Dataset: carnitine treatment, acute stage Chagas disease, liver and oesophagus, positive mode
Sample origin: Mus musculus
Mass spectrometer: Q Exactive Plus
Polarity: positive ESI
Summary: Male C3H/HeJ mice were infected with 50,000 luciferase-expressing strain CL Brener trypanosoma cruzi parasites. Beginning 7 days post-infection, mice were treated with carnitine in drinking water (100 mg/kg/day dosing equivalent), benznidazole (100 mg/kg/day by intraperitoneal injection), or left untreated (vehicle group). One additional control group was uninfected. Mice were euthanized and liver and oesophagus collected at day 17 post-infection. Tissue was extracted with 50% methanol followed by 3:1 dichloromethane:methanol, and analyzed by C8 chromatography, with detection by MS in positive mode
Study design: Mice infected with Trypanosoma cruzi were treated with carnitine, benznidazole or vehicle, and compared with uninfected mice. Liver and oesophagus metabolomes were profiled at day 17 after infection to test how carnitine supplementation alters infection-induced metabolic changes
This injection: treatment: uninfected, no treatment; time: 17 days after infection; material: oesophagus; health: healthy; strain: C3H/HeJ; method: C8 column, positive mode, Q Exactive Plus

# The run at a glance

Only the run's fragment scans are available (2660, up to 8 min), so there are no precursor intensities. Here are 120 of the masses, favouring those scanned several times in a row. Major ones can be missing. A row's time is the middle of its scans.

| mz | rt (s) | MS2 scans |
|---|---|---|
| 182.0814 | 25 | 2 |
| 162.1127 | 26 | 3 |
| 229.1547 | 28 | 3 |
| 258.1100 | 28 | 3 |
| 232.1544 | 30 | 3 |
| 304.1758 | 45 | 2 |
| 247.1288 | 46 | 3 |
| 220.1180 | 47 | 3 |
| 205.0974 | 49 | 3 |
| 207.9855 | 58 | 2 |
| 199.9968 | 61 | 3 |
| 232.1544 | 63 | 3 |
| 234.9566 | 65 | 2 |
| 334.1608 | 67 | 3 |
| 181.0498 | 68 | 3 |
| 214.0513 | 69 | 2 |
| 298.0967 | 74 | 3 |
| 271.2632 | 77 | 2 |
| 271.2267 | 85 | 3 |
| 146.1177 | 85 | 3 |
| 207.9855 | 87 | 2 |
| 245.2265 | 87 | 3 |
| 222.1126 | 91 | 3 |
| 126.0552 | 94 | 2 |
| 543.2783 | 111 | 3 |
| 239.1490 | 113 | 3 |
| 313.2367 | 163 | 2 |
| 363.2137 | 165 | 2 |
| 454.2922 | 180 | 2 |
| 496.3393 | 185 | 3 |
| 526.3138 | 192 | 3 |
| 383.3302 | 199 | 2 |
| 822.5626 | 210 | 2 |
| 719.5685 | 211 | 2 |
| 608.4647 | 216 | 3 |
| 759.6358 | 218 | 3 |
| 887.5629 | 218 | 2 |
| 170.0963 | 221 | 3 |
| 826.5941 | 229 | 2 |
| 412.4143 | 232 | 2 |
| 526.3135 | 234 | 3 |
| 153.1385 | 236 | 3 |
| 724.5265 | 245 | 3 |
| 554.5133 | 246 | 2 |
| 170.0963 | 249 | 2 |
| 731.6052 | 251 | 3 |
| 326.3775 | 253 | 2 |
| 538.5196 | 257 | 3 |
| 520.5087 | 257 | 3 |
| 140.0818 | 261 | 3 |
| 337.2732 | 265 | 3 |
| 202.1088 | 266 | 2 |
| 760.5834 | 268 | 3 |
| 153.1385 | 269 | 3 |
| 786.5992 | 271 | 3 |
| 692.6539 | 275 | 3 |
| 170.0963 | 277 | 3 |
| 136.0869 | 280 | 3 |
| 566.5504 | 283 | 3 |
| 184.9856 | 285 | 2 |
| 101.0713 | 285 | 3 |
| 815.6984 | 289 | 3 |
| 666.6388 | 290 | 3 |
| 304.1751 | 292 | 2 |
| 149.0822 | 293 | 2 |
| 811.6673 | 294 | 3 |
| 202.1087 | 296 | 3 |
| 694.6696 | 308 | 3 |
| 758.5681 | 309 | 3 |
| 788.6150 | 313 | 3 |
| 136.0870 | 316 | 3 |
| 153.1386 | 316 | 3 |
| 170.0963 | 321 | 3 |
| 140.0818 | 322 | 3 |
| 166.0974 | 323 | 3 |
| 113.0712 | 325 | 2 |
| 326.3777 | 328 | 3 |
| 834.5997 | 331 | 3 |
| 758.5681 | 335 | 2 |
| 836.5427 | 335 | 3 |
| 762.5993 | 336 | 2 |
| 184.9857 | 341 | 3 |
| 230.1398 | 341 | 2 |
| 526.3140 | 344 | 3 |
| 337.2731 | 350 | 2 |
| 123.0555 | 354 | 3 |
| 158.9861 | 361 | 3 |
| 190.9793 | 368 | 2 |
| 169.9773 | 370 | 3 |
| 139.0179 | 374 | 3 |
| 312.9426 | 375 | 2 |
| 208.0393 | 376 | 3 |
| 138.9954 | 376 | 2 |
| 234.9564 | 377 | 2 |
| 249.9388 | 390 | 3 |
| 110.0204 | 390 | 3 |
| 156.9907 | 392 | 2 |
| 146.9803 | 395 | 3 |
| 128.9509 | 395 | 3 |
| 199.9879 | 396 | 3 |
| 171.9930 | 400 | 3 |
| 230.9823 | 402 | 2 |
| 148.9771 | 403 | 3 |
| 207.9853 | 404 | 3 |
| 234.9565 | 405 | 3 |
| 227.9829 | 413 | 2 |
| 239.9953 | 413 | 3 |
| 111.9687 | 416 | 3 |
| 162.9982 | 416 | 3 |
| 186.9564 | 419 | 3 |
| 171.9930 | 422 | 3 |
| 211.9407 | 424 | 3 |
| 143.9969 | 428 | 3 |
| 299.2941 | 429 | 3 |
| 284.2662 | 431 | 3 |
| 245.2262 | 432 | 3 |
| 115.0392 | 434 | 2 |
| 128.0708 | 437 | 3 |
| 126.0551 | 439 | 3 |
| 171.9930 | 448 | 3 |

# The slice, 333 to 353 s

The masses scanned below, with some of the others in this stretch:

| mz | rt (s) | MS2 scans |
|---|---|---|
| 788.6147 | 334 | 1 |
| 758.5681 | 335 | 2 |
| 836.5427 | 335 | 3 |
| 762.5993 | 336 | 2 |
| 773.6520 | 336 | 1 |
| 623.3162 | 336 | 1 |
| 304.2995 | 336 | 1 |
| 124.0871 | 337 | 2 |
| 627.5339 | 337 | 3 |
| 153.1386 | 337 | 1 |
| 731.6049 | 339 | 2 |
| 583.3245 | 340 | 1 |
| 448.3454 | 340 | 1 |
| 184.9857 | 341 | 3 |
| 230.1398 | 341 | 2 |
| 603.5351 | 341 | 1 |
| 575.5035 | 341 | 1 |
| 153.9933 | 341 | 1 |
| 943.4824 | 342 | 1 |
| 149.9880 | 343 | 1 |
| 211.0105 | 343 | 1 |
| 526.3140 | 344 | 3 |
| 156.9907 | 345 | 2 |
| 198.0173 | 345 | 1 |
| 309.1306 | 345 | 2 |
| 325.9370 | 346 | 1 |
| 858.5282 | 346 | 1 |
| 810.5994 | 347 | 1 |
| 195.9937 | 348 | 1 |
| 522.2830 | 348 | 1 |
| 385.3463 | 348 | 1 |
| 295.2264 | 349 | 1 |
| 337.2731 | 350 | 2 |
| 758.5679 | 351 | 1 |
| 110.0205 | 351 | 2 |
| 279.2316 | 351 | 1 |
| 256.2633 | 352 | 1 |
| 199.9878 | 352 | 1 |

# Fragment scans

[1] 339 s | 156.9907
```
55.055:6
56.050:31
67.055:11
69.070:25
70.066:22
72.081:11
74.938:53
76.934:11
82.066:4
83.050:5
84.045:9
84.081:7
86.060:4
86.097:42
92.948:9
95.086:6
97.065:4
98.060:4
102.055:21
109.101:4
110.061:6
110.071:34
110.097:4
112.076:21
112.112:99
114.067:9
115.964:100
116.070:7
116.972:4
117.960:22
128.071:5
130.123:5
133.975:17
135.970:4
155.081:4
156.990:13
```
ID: Reads as inorganic or metal-containing ion. A better scan would help confirm this. (p = 0.78)

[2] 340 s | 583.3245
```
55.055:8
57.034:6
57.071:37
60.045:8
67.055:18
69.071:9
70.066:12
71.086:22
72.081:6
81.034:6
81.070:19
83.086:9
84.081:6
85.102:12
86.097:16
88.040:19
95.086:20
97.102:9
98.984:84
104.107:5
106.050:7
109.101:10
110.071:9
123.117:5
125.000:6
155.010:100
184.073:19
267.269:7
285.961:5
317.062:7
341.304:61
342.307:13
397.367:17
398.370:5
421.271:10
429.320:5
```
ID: Fragments with one fitting formula: 123.117 C9H15+, 110.071 C5H8N3+, 109.101 C8H13+, 106.050 C3H8NO3+, 104.107 C5H14NO+, 97.102 C7H13+, 95.086 C7H11+, 88.040 C3H6NO2+, 86.097 C5H12N+, 85.102 C6H13+, 84.081 C5H10N+, 83.086 C6H11+, 81.070 C6H9+, 81.034 C5H5O+, 72.081 C4H10N+, 71.086 C5H11+, 70.066 C4H8N+, 69.071 C5H9+, 67.055 C5H7+, 60.045 C2H6NO+, 57.071 C4H9+, 57.034 C3H5O+, 55.055 C4H7+.

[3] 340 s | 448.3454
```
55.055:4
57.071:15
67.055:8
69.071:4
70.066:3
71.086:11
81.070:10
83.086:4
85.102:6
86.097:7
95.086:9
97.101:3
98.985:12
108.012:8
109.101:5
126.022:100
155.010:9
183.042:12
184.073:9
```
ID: Tentatively N-docosanoyltaurine, CCCCCCCCCCCCCCCCCCCCCC(=O)NCCS(=O)(=O)O or a related isomer (C24H49NO4S, [M+H]+). (p = 0.68). Likely class: Fatty Acyls.
Fragment ions: 55.055: C4H7+; 57.071: C4H9+; 67.055: C5H7+; 71.086: C5H11+; 81.070: C6H9+; 85.102: C6H13+; 86.097: C5H12N+; 95.086: C7H11+; 108.012: C2H6NO2S+; 109.101: C8H13+; 126.022: C2H8NO3S+

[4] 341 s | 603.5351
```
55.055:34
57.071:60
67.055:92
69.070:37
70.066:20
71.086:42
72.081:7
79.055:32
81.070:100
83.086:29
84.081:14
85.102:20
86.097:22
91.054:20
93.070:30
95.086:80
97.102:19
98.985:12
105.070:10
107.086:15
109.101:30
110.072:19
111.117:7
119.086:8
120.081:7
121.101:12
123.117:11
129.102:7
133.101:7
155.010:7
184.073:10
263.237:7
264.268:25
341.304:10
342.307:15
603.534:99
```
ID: Fragments with one fitting formula: 133.101 C10H13+, 123.117 C9H15+, 121.101 C9H13+, 120.081 C8H10N+, 119.086 C9H11+, 111.117 C8H15+, 110.072 C5H8N3+, 109.101 C8H13+, 107.086 C8H11+, 105.070 C8H9+, 97.102 C7H13+, 95.086 C7H11+, 93.070 C7H9+, 91.054 C7H7+, 86.097 C5H12N+, 85.102 C6H13+, 84.081 C5H10N+, 83.086 C6H11+, 81.070 C6H9+, 79.055 C6H7+, 72.081 C4H10N+, 71.086 C5H11+, 70.066 C4H8N+, 69.070 C5H9+, 67.055 C5H7+, 57.071 C4H9+, 55.055 C4H7+.

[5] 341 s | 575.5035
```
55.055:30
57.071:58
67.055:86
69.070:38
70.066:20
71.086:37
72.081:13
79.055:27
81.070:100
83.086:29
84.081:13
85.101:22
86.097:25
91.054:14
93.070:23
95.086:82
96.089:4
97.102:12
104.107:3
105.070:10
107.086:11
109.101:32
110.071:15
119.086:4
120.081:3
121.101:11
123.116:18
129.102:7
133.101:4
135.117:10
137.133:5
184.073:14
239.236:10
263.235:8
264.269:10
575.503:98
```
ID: Fragments with one fitting formula: 135.117 C10H15+, 123.116 C9H15+, 121.101 C9H13+, 110.071 C5H8N3+, 109.101 C8H13+, 107.086 C8H11+, 105.070 C8H9+, 97.102 C7H13+, 95.086 C7H11+, 93.070 C7H9+, 91.054 C7H7+, 86.097 C5H12N+, 85.101 C6H13+, 84.081 C5H10N+, 83.086 C6H11+, 81.070 C6H9+, 79.055 C6H7+, 72.081 C4H10N+, 71.086 C5H11+, 70.066 C4H8N+, 69.070 C5H9+, 67.055 C5H7+, 57.071 C4H9+, 55.055 C4H7+.

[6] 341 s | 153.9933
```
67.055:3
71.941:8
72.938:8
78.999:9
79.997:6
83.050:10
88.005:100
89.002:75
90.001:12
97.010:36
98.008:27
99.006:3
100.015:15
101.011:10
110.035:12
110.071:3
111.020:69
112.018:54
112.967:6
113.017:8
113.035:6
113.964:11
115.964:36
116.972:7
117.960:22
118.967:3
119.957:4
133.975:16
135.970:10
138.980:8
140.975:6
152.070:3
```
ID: Unknown.

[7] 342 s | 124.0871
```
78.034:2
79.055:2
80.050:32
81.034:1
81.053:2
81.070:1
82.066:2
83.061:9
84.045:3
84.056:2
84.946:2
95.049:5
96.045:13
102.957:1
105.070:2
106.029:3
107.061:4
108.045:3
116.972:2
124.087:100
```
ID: Ion C6H10N3+, likely [M+H]+ of C6H9N3; structure open. (p = 0.87).
Candidates for C6H9N3 [M+H]+, with the chance of each: 2-amino-4,6-dimethylpyrimidine, Cc1cc(C)nc(N)n1, p=18%; 2,5-dimethylpyrimidin-4-amine, Cc1ncc(C)c(N)n1, p=6%; benzene-1,3,5-triamine, Nc1cc(N)cc(N)c1, p=4%; none of these, p=72%
Fragment ions: 78.034: C5H4N+; 80.050: C5H6N+; 82.066: C5H8N+; 83.061: C4H7N2+; 84.056: C3H6N3+; 107.061: C6H7N2+; 124.087: C6H10N3+ (precursor)

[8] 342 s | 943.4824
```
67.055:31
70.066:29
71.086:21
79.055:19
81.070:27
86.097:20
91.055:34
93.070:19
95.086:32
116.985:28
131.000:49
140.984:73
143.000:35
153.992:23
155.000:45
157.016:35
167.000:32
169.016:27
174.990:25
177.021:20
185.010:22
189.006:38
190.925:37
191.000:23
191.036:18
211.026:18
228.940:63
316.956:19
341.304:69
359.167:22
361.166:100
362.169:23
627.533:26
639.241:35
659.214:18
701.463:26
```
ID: Fragments with one fitting formula: 95.086 C7H11+, 93.070 C7H9+, 91.055 C7H7+, 86.097 C5H12N+, 81.070 C6H9+, 79.055 C6H7+, 71.086 C5H11+, 70.066 C4H8N+, 67.055 C5H7+.

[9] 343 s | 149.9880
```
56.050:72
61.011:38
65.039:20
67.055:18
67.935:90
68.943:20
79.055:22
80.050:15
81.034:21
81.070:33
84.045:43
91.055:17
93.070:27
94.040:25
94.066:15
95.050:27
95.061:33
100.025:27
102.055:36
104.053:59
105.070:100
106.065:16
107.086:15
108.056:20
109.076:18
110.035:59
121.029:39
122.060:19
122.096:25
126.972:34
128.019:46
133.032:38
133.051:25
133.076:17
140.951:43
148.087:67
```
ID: Unknown.

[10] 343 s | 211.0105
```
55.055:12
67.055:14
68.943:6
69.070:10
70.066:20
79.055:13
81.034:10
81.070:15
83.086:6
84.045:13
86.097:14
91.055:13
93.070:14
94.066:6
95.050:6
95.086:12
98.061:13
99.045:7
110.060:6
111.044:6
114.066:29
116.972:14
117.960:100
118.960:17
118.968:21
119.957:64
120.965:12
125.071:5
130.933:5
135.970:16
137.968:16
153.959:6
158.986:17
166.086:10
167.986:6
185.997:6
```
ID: No confident match or formula.

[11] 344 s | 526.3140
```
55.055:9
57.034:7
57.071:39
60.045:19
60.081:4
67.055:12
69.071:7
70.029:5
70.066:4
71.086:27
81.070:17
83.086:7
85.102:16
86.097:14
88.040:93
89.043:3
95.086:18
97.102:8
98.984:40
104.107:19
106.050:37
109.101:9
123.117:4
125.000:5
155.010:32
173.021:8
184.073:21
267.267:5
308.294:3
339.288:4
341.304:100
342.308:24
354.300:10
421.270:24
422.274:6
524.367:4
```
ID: Composition C24H49NO9P+; not identified further. (p = 1.00). Likely class: Glycerophospholipids.
Fragment ions: 55.055: C4H7+; 57.034: C3H5O+; 57.071: C4H9+; 60.045: C2H6NO+; 67.055: C5H7+; 69.071: C5H9+; 70.029: C3H4NO+; 71.086: C5H11+; 81.070: C6H9+; 83.086: C6H11+; 85.102: C6H13+; 86.097: C5H12N+; 88.040: C3H6NO2+; 95.086: C7H11+; 97.102: C7H13+; 98.984: H4O4P+; 104.107: C5H14NO+; 106.050: C3H8NO3+; 109.101: C8H13+; 125.000: C2H6O4P+; 155.010: C3H8O5P+; 173.021: C3H10O6P+; 184.073: C5H15NO4P+; 354.300: C21H40NO3+

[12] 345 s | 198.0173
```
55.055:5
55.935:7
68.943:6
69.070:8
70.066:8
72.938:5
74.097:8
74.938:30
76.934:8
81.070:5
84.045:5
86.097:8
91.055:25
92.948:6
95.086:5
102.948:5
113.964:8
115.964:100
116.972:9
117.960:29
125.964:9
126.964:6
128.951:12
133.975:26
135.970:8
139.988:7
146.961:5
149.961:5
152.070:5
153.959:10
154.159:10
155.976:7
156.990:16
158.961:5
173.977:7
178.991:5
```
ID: Reads as inorganic or metal-containing ion. (p = 0.80)

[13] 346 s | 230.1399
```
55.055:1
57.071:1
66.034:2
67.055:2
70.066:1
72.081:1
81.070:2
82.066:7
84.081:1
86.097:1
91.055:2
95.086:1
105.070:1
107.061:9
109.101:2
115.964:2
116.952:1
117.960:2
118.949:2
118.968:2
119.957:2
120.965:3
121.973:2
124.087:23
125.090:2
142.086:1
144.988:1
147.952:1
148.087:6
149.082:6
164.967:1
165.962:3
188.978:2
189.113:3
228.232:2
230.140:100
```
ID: Tentative composition C12H16N5+. (p = 0.76). Likely class: Diazines.
Fragment ions: 55.055: C4H7+; 57.071: C4H9+; 66.034: C4H4N+; 67.055: C5H7+; 70.066: C4H8N+; 72.081: C4H10N+; 81.070: C6H9+; 82.066: C5H8N+; 84.081: C5H10N+; 86.097: C5H12N+; 91.055: C7H7+; 95.086: C7H11+; 105.070: C8H9+; 107.061: C6H7N2+; 109.101: C8H13+; 124.087: C6H10N3+; 148.087: C8H10N3+; 149.082: C7H9N4+; 189.113: C10H13N4+; 230.140: C12H16N5+ (precursor)

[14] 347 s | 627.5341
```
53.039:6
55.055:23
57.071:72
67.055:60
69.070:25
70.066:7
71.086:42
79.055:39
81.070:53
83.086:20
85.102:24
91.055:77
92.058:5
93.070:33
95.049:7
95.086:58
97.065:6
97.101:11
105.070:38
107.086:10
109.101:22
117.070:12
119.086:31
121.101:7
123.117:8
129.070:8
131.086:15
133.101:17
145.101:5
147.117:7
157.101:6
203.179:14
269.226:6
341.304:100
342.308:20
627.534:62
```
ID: Tentative composition C41H71O4+. (p = 0.51).
Fragment ions: 53.039: C4H5+; 55.055: C4H7+; 57.071: C4H9+; 67.055: C5H7+; 69.070: C5H9+; 71.086: C5H11+; 79.055: C6H7+; 81.070: C6H9+; 83.086: C6H11+; 85.102: C6H13+; 91.055: C7H7+; 93.070: C7H9+; 95.049: C6H7O+; 95.086: C7H11+; 97.065: C6H9O+; 97.101: C7H13+; 105.070: C8H9+; 107.086: C8H11+; 109.101: C8H13+; 117.070: C9H9+; 119.086: C9H11+; 121.101: C9H13+; 123.117: C9H15+; 129.070: C10H9+; 131.086: C10H11+; 133.101: C10H13+; 145.101: C11H13+; 147.117: C11H15+; 157.101: C12H13+; 203.179: C15H23+; 269.226: C20H29+; 341.304: C21H41O3+; 627.534: C41H71O4+ (precursor)

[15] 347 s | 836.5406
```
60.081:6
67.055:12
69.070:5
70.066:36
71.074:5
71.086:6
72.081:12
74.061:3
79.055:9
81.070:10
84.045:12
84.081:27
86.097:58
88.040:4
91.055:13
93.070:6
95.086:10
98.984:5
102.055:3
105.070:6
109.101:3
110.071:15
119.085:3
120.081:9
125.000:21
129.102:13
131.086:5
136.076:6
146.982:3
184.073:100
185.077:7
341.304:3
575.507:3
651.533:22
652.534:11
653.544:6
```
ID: Probably PS 40:6, C46H78NO10P, as [M+H]+. A better scan would help confirm this. (p = 0.72).
Fragment ions: 60.081: C3H10N+; 67.055: C5H7+; 69.070: C5H9+; 70.066: C4H8N+; 71.086: C5H11+; 72.081: C4H10N+; 79.055: C6H7+; 81.070: C6H9+; 84.045: C4H6NO+; 84.081: C5H10N+; 86.097: C5H12N+; 88.040: C3H6NO2+; 91.055: C7H7+; 93.070: C7H9+; 95.086: C7H11+; 98.984: H4O4P+; 105.070: C8H9+; 120.081: C8H10N+; 125.000: C2H6O4P+; 131.086: C10H11+; 136.076: C8H10NO+; 184.073: C5H15NO4P+

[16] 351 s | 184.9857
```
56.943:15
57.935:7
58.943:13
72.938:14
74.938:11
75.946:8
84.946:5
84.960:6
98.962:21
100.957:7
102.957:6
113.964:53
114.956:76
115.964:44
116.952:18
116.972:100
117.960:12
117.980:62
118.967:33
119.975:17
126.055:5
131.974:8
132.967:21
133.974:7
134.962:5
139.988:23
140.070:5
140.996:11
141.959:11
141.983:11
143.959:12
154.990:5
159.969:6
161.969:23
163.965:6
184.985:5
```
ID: Reads as inorganic or metal-containing ion. (p = 0.80)

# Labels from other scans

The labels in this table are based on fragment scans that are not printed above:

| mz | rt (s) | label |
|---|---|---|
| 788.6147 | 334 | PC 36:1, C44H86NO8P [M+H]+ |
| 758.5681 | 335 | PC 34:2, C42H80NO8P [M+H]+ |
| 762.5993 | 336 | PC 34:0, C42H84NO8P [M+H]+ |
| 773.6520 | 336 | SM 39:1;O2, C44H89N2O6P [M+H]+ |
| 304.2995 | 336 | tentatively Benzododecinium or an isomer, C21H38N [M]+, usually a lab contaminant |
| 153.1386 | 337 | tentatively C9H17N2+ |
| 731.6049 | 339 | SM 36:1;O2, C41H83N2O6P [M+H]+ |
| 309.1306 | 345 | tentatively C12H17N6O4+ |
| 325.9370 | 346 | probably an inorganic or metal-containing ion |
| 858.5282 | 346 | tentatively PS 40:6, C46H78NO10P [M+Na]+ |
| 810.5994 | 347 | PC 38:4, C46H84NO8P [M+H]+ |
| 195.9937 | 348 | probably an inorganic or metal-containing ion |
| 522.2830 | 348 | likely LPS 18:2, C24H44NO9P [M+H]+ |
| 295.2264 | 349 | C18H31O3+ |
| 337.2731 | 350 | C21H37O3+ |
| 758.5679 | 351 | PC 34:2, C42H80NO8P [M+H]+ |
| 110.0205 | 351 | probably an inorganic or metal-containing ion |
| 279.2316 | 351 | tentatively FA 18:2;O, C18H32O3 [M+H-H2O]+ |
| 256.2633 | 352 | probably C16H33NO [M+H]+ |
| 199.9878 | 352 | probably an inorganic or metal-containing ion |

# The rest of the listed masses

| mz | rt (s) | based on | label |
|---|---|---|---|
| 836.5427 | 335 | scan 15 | likely PS 40:6, C46H78NO10P [M+H]+ |
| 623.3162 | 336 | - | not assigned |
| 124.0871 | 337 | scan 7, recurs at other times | probably C6H9N3 [M+H]+ (perhaps background, or a peak's tail) |
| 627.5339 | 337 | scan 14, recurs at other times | tentatively C41H71O4+ (perhaps background, or a peak's tail) |
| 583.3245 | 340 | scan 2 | not assigned |
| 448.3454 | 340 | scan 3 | tentatively N-docosanoyltaurine or an isomer, C24H49NO4S [M+H]+ |
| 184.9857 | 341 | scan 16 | probably an inorganic or metal-containing ion |
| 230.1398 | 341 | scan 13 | tentatively C12H16N5+ |
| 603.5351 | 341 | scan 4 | not assigned |
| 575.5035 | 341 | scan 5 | not assigned |
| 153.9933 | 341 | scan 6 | not assigned |
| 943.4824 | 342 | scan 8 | not assigned |
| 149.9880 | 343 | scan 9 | not assigned |
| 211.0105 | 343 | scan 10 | not assigned |
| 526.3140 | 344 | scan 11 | C24H49NO9P+ |
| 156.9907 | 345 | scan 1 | probably an inorganic or metal-containing ion |
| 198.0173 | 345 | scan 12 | probably an inorganic or metal-containing ion |
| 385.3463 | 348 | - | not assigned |